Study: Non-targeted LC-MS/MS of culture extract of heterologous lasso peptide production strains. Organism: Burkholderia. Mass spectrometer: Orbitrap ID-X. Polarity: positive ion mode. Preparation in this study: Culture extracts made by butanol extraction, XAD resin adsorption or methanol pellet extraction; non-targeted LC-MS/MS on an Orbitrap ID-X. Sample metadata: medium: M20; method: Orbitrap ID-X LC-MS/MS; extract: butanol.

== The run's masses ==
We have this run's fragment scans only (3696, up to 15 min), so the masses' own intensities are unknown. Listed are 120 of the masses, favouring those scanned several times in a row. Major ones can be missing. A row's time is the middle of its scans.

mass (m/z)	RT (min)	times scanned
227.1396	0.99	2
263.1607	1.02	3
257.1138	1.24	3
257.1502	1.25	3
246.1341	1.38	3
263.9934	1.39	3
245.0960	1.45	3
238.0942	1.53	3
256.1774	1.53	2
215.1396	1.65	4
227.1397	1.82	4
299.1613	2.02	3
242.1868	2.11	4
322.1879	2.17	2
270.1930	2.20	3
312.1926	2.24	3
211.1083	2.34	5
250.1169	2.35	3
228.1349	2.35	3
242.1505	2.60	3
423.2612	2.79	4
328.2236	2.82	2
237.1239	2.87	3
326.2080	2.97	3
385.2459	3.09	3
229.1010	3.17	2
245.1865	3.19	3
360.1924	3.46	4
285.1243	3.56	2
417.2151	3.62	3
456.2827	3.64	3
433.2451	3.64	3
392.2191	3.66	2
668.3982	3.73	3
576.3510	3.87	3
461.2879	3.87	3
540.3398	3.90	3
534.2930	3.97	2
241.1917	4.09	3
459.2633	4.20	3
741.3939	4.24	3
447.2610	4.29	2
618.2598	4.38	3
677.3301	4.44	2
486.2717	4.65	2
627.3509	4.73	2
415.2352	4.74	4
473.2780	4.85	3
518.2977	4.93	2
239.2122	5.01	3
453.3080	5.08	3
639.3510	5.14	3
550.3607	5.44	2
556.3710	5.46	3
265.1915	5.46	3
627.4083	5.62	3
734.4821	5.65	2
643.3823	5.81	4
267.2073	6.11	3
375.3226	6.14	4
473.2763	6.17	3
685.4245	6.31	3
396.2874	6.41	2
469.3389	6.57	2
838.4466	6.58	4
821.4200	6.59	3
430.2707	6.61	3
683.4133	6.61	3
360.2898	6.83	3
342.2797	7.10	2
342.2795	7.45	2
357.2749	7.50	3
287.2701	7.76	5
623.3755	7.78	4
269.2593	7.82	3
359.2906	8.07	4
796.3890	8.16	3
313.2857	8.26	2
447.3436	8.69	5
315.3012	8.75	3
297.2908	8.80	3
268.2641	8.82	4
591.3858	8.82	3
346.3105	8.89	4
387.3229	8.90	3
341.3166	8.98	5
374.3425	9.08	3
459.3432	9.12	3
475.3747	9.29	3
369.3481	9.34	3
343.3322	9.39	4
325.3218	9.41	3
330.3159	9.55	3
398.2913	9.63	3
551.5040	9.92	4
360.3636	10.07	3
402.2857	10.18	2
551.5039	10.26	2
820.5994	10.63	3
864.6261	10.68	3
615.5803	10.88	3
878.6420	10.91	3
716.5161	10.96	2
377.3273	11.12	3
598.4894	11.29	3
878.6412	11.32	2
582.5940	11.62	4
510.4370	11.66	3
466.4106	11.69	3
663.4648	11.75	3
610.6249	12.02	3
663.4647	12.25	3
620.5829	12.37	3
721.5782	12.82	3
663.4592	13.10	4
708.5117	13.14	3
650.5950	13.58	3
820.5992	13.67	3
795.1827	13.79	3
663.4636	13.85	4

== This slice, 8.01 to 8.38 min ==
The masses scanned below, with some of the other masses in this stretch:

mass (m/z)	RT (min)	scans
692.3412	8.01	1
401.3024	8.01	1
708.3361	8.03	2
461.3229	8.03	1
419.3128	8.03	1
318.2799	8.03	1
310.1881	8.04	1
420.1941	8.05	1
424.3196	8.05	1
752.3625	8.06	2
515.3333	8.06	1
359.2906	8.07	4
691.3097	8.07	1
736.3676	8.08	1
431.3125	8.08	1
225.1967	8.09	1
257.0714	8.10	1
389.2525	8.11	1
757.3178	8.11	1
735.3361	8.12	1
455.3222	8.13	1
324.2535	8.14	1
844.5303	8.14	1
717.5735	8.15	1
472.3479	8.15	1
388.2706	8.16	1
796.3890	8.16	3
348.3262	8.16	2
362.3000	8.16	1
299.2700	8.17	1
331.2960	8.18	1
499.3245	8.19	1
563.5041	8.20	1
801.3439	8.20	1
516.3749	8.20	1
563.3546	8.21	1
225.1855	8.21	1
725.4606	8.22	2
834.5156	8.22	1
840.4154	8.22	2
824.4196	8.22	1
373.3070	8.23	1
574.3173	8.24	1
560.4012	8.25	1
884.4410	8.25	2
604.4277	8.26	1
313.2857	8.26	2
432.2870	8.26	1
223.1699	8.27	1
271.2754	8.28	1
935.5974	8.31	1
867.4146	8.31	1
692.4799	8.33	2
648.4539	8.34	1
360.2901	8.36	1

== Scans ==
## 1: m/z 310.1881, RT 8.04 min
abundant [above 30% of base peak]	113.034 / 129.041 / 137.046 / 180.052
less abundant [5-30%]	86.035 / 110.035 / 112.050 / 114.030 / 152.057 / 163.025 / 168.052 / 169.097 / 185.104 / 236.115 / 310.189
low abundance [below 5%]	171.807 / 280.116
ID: Ion formula probably C14H24N5O3+. Confidence 0.51.
Assigned peaks: m/z 110.035 C4H4N3O+; m/z 112.050 C4H6N3O+; m/z 113.034 C4H5N2O2+; m/z 114.030 C3H4N3O2+; m/z 137.046 C5H5N4O+; m/z 152.057 C5H6N5O+; m/z 168.052 C5H6N5O2+; m/z 169.097 C8H13N2O2+; m/z 180.052 C6H6N5O2+; m/z 236.115 C10H14N5O2+; m/z 310.189 C14H24N5O3+ precursor

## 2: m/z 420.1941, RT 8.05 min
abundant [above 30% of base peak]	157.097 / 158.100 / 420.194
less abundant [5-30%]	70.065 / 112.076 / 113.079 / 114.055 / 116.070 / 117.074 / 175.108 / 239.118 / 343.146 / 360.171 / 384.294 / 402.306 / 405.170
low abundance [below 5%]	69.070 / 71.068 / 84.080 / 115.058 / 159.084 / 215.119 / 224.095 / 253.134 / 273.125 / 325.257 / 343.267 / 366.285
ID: Fragments with one fitting formula: 157.097 C7H13N2O2+, 116.070 C5H10NO2+, 114.055 C5H8NO2+, 70.065 C4H8N+. Often a marker: 70.065 (proline immonium); isomers are possible.

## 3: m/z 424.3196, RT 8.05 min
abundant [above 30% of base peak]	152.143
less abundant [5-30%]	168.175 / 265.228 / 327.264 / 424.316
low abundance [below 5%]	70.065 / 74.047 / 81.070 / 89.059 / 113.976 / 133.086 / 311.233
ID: Fragments with one fitting formula: 168.175 C11H22N+, 152.143 C10H18N+. Tentative formulas, best first: C23H42N3O4+ 0.13.

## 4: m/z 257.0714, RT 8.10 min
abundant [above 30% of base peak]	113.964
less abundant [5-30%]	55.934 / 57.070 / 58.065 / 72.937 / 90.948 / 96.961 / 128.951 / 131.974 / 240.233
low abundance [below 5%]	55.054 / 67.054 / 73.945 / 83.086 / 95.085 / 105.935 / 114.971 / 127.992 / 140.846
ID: Likely iron adduct ion: FeC10H19NO3+. Confidence 0.74.

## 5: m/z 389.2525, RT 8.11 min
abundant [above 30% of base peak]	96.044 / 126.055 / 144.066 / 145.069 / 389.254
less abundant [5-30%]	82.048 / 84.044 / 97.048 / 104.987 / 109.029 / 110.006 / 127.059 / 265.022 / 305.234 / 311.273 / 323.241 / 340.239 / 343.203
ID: Ion formula probably C18H38NaO7+. This ion alone may not settle the call. Some main peaks are unassigned, so the spectrum may be mixed.

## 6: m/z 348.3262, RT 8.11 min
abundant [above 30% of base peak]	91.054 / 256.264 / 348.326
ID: C23H42NO+; most likely C23H42NO as [M]+. No structure assigned. Confidence 0.90. Class: Benzene and substituted derivatives.
Structure candidates for C23H42NO [M]+, most likely first: CCCCCCCCCCCCC(O)C[N+](C)(C)Cc1ccccc1 (in silico) (0.16); other (0.84)
Assigned peaks: m/z 91.054 C7H7+; m/z 256.264 C16H34NO+; m/z 348.326 C23H42NO+ precursor

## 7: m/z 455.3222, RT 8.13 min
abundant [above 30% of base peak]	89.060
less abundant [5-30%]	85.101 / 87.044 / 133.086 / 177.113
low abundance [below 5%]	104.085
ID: The ion is C22H47O9+. Confidence 0.99. Class: Organooxygen compounds.
Assigned peaks: m/z 85.101 C6H13+; m/z 87.044 C4H7O2+; m/z 89.060 C4H9O2+; m/z 133.086 C6H13O3+; m/z 177.113 C8H17O4+

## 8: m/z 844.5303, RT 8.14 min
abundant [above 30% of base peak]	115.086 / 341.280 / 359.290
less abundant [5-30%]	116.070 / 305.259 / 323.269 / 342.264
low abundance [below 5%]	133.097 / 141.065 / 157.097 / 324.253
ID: Fragments with one fitting formula: 116.070 C5H10NO2+, 115.086 C5H11N2O+.

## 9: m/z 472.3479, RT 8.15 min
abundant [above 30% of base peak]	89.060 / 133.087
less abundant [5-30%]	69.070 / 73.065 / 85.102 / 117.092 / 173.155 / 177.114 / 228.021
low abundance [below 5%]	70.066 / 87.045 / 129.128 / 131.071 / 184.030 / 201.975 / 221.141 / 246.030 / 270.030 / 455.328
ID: Tentatively CCCCCCOCCOCCOCCOCCOCCOCCOCCOCCO (C22H46O9, [M+NH4]+). Confidence 0.58. Class: Organooxygen compounds.
Structure candidates for C22H46O9 [M+NH4]+, most likely first: CCCCCCOCCOCCOCCOCCOCCOCCOCCOCCO (0.58); CCC(C)CCOCCOCCOCCOCCOCCOCCOCCOCCO (0.08); other (0.34)
Assigned peaks: m/z 69.070 C5H9+; m/z 73.065 C4H9O+; m/z 85.102 C6H13+; m/z 87.045 C4H7O2+; m/z 89.060 C4H9O2+; m/z 117.092 C6H13O2+; m/z 133.087 C6H13O3+

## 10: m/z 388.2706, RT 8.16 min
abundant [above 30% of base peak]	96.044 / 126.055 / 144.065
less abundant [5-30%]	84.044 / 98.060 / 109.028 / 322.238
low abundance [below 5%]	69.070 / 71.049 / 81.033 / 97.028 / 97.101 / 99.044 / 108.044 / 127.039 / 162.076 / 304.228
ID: The ion is C20H38NO6+. Confidence 0.96.
Assigned peaks: m/z 84.044 C4H6NO+; m/z 96.044 C5H6NO+; m/z 98.060 C5H8NO+; m/z 109.028 C6H5O2+; m/z 126.055 C6H8NO2+; m/z 144.065 C6H10NO3+; m/z 322.238 C19H32NO3+

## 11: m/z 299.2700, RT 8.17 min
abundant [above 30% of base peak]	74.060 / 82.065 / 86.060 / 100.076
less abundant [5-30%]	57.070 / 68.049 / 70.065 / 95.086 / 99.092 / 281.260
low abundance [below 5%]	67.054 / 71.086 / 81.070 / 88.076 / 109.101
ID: C17H35N2O2+; most likely C17H34N2O2 as [M+H]+. No structure assigned. Confidence 0.92.
Assigned peaks: m/z 57.070 C4H9+; m/z 68.049 C4H6N+; m/z 70.065 C4H8N+; m/z 74.060 C3H8NO+; m/z 82.065 C5H8N+; m/z 86.060 C4H8NO+; m/z 95.086 C7H11+; m/z 99.092 C5H11N2+; m/z 100.076 C5H10NO+; m/z 281.260 C17H33N2O+

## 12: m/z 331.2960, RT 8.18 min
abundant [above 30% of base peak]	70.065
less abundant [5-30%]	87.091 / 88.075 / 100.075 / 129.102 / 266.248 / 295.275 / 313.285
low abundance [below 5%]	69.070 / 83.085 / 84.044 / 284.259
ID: C18H39N2O3+; most likely C18H38N2O3 as [M+H]+. No structure assigned. Confidence 0.99.
Assigned peaks: m/z 70.065 C4H8N+; m/z 84.044 C4H6NO+; m/z 87.091 C4H11N2+; m/z 88.075 C4H10NO+; m/z 100.075 C5H10NO+; m/z 129.102 C6H13N2O+; m/z 266.248 C17H32NO+; m/z 284.259 C17H34NO2+; m/z 295.275 C18H35N2O+; m/z 313.285 C18H37N2O2+

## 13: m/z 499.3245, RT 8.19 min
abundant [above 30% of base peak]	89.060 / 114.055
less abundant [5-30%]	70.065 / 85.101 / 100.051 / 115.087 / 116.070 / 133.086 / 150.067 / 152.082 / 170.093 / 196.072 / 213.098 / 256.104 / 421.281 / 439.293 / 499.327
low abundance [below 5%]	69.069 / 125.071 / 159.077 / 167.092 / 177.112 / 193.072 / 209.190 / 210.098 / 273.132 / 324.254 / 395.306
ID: Fragments with one fitting formula: 152.082 C7H10N3O+, 133.086 C6H13O3+, 116.070 C5H10NO2+, 115.087 C5H11N2O+, 114.055 C5H8NO2+, 100.051 C3H6N3O+, 89.060 C4H9O2+, 85.101 C6H13+, 70.065 C4H8N+. Often a marker: 133.086 (polyethylene glycol unit), 89.060 (polyethylene glycol unit); isomers are possible. Tentative formulas, best first: C23H43N6O6+ 0.12.

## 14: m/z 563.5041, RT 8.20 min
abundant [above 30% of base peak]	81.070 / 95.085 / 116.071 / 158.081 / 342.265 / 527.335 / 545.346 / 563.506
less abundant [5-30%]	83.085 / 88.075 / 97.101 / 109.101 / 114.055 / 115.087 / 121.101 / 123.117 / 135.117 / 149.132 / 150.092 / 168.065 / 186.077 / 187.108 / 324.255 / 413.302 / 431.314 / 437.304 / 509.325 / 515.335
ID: The ion is C36H67O4+. This scan alone may not settle the call. Some main peaks are unassigned, so the spectrum may be mixed.

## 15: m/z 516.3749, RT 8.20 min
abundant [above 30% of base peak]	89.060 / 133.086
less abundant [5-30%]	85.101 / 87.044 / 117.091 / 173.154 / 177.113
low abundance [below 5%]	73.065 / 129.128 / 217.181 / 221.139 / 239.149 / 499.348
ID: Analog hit: Polidocanol | CCCCCCCCCCCCOCCOCCOCCOCCOCCOCCOCCOCCOCCO | [M+NH4]+ | delta -84.0939 | -C6H12. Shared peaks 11, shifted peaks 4. That gives C24H50O10 ([M+NH4]+). Suggests C6H12 fewer (shorter chain). Treat the relationship as a lead only.
Assigned peaks: m/z 73.065 C4H9O+; m/z 85.101 C6H13+; m/z 87.044 C4H7O2+; m/z 89.060 C4H9O2+; m/z 117.091 C6H13O2+; m/z 129.128 C8H17O+; m/z 133.086 C6H13O3+; m/z 173.154 C10H21O2+; m/z 177.113 C8H17O4+; m/z 217.181 C12H25O3+; m/z 221.139 C10H21O5+; m/z 239.149 C10H23O6+; m/z 499.348 C24H51O10+

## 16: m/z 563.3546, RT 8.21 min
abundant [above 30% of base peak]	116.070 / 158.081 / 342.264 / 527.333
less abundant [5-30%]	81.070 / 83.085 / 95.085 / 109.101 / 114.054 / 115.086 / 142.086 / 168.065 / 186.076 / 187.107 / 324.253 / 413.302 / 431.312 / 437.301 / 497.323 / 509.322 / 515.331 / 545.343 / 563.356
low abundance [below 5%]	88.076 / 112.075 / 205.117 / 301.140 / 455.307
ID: Precursor loses H2O to 545.343, 2 H2O to 527.333, 3 H2O to 509.322, C5H8O4 to 431.312. Tentative formulas, best first: C27H51N2O10+ 0.81. The first would be C27H50N2O10 as [M+H]+. Assuming C27H51N2O10+: peaks explained: 545.343 C27H49N2O9+, 527.333 C27H47N2O8+, 515.331 C26H47N2O8+, 509.322 C27H45N2O7+, 497.323 C26H45N2O7+, 437.301 C24H41N2O5+, 431.312 C22H43N2O6+, 413.302 C22H41N2O5+, 342.264 C19H36NO4+, 324.253 C19H34NO3+, 301.140 C13H21N2O6+, 205.117 C8H17N2O4+, 187.107 C8H15N2O3+, 186.076 C8H12NO4+, 168.065 C8H10NO3+, 158.081 C7H12NO3+, 142.086 C7H12NO2+, 116.070 C5H10NO2+, 115.086 C5H11N2O+, 114.054 C5H8NO2+, 112.075 C6H10NO+, 109.101 C8H13+, 95.085 C7H11+, 88.076 C4H10NO+, 83.085 C6H11+, 81.070 C6H9+.

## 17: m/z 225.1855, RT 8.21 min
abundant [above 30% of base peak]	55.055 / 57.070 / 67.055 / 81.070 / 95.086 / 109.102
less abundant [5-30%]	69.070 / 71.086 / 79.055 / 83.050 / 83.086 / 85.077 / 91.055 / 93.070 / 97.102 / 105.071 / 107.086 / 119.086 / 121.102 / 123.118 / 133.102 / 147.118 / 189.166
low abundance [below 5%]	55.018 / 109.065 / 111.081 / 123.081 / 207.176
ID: The ion is C14H25O2+. Confidence 1.00.
Assigned peaks: m/z 55.055 C4H7+; m/z 57.070 C4H9+; m/z 67.055 C5H7+; m/z 69.070 C5H9+; m/z 71.086 C5H11+; m/z 79.055 C6H7+; m/z 81.070 C6H9+; m/z 83.050 C5H7O+; m/z 83.086 C6H11+; m/z 91.055 C7H7+; m/z 93.070 C7H9+; m/z 95.086 C7H11+; m/z 97.102 C7H13+; m/z 105.071 C8H9+; m/z 107.086 C8H11+; m/z 109.065 C7H9O+; m/z 109.102 C8H13+; m/z 111.081 C7H11O+; m/z 119.086 C9H11+; m/z 121.102 C9H13+; m/z 123.118 C9H15+

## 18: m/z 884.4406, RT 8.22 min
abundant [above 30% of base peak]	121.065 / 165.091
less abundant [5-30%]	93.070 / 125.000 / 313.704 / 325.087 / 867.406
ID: Fragments with one fitting formula: 121.065 C8H9O+, 93.070 C7H9+.

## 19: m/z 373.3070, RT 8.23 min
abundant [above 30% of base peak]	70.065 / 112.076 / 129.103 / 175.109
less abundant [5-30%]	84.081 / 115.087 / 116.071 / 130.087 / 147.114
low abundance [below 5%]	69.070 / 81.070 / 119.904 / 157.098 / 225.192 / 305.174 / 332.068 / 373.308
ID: C20H41N2O4+; most likely C20H40N2O4 as [M+H]+. No structure assigned. Confidence 0.91.
Structure candidates for C20H40N2O4 [M+H]+, most likely first: CCCCCCCCCCCCC(O)CC(=O)NC(CCCN)C(=O)O (in silico) (0.08); other (0.92)
Assigned peaks: m/z 70.065 C4H8N+; m/z 84.081 C5H10N+; m/z 112.076 C6H10NO+; m/z 115.087 C5H11N2O+; m/z 116.071 C5H10NO2+; m/z 129.103 C6H13N2O+; m/z 130.087 C6H12NO2+; m/z 373.308 C20H41N2O4+ precursor

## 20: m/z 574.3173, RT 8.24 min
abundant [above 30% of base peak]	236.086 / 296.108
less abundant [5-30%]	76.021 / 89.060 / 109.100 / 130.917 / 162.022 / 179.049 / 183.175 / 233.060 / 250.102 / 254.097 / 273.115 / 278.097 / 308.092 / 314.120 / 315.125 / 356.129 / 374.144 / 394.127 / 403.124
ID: Fragments with one fitting formula: 89.060 C4H9O2+. Tentative formulas, best first: C27H48N3O8S+ 0.23.

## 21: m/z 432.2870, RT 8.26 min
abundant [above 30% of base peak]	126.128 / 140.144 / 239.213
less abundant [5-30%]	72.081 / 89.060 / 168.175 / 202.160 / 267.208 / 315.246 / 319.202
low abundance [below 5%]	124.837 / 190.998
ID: C24H38N3O4+; most likely C24H37N3O4 as [M+H]+. No structure assigned. Confidence 0.71. Class: Carboxylic acids and derivatives.
Structure candidates for C24H37N3O4 [M+H]+, most likely first: CC(C)CC1NC(C(C)C)N(C(C(=O)NC(Cc2ccccc2)C(=O)O)C(C)C)C1=O (in silico) (0.11); other (0.89)
Assigned peaks: m/z 72.081 C4H10N+; m/z 126.128 C8H16N+; m/z 140.144 C9H18N+; m/z 168.175 C11H22N+; m/z 202.160 C14H20N+; m/z 239.213 C14H27N2O+; m/z 267.208 C15H27N2O2+; m/z 319.202 C18H27N2O3+

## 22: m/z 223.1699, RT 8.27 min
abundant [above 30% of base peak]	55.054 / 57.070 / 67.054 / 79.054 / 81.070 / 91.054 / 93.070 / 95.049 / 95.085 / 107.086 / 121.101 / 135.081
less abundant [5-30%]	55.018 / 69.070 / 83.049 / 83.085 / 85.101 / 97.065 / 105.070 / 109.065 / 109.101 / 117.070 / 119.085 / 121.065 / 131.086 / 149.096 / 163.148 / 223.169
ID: The ion is C14H23O2+. Confidence 1.00.
Assigned peaks: m/z 55.018 C3H3O+; m/z 55.054 C4H7+; m/z 57.070 C4H9+; m/z 67.054 C5H7+; m/z 69.070 C5H9+; m/z 79.054 C6H7+; m/z 81.070 C6H9+; m/z 83.049 C5H7O+; m/z 83.085 C6H11+; m/z 85.101 C6H13+; m/z 91.054 C7H7+; m/z 93.070 C7H9+; m/z 95.049 C6H7O+; m/z 95.085 C7H11+; m/z 97.065 C6H9O+; m/z 105.070 C8H9+; m/z 107.086 C8H11+; m/z 109.065 C7H9O+; m/z 109.101 C8H13+; m/z 117.070 C9H9+; m/z 119.085 C9H11+; m/z 121.065 C8H9O+; m/z 121.101 C9H13+; m/z 135.081 C9H11O+; m/z 149.096 C10H13O+; m/z 163.148 C12H19+; m/z 223.169 C14H23O2+ precursor

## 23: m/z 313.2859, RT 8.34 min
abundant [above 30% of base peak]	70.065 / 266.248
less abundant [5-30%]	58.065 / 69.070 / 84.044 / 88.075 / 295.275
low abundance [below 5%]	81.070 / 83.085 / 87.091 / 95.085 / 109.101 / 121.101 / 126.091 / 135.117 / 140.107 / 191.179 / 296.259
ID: The ion is C18H37N2O2+. Confidence 1.00.
Assigned peaks: m/z 58.065 C3H8N+; m/z 69.070 C5H9+; m/z 70.065 C4H8N+; m/z 84.044 C4H6NO+; m/z 88.075 C4H10NO+; m/z 266.248 C17H32NO+; m/z 295.275 C18H35N2O+

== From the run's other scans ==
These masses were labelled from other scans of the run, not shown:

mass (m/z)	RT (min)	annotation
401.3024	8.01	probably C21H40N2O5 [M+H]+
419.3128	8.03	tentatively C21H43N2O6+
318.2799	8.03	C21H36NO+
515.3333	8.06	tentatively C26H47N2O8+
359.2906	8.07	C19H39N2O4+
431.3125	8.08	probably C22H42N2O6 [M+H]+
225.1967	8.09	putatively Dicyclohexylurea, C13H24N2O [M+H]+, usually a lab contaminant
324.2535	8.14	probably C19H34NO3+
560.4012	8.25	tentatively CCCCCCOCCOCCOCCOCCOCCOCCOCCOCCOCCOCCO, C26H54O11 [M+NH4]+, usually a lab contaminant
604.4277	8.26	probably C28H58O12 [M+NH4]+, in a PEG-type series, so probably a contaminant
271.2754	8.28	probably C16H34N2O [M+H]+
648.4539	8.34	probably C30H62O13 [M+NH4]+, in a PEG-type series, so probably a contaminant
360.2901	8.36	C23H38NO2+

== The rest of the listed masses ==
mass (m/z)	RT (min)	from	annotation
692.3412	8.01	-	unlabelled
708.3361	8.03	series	likely a PEG-type polymer or detergent, in a series with steps of C2H4O
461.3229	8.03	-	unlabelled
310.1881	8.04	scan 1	tentatively C14H24N5O3+
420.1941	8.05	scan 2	unlabelled
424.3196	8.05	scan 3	unlabelled
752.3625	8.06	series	likely a PEG-type polymer or detergent, in a series with steps of C2H4O
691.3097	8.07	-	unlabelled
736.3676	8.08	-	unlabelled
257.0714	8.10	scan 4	probably an iron adduct ion
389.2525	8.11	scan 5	tentatively C18H38NaO7+ (the spectrum may be mixed)
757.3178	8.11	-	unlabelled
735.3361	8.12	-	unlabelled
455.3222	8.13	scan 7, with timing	probably [M+H]+ of the molecule that gives 472.3479 (tentatively CCCCCCOCCOCCOCCOCCOCCOCCOCCOCCO), usually a lab contaminant
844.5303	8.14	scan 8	unlabelled
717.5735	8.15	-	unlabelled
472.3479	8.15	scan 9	tentatively CCCCCCOCCOCCOCCOCCOCCOCCOCCOCCO, C22H46O9 [M+NH4]+, usually a lab contaminant
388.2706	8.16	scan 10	C20H38NO6+
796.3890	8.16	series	likely a PEG-type polymer or detergent, in a series with steps of C2H4O
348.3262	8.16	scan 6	probably C23H42NO [M]+
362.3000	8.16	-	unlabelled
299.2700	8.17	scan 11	probably C17H34N2O2 [M+H]+
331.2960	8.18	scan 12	probably C18H38N2O3 [M+H]+
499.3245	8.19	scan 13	unlabelled
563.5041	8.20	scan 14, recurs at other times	probably C36H67O4+ (the spectrum may be mixed) (perhaps background, or a peak's tail)
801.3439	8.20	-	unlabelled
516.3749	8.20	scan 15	probably C24H50O10 [M+NH4]+, in a PEG-type series, so probably a contaminant
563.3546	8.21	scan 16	unlabelled
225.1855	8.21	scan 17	C14H25O2+
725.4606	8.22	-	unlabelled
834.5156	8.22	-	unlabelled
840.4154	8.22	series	likely a PEG-type polymer or detergent, in a series with steps of C2H4O
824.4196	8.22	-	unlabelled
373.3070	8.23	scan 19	probably C20H40N2O4 [M+H]+
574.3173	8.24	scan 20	unlabelled
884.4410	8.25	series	likely a PEG-type polymer or detergent, in a series with steps of C2H4O
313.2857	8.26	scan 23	C18H37N2O2+
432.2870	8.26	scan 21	probably C24H37N3O4 [M+H]+
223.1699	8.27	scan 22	C14H23O2+
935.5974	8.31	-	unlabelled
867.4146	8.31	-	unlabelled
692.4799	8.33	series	likely a PEG-type polymer or detergent, in a series with steps of C2H4O

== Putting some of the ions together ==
- At 8.15 min, 2 masses probably come from one molecule, tentatively CCCCCCOCCOCCOCCOCCOCCOCCOCCOCCO (C22H46O9), usually a lab contaminant: 472.3479 [M+NH4]+ and 455.3222 [M+H]+.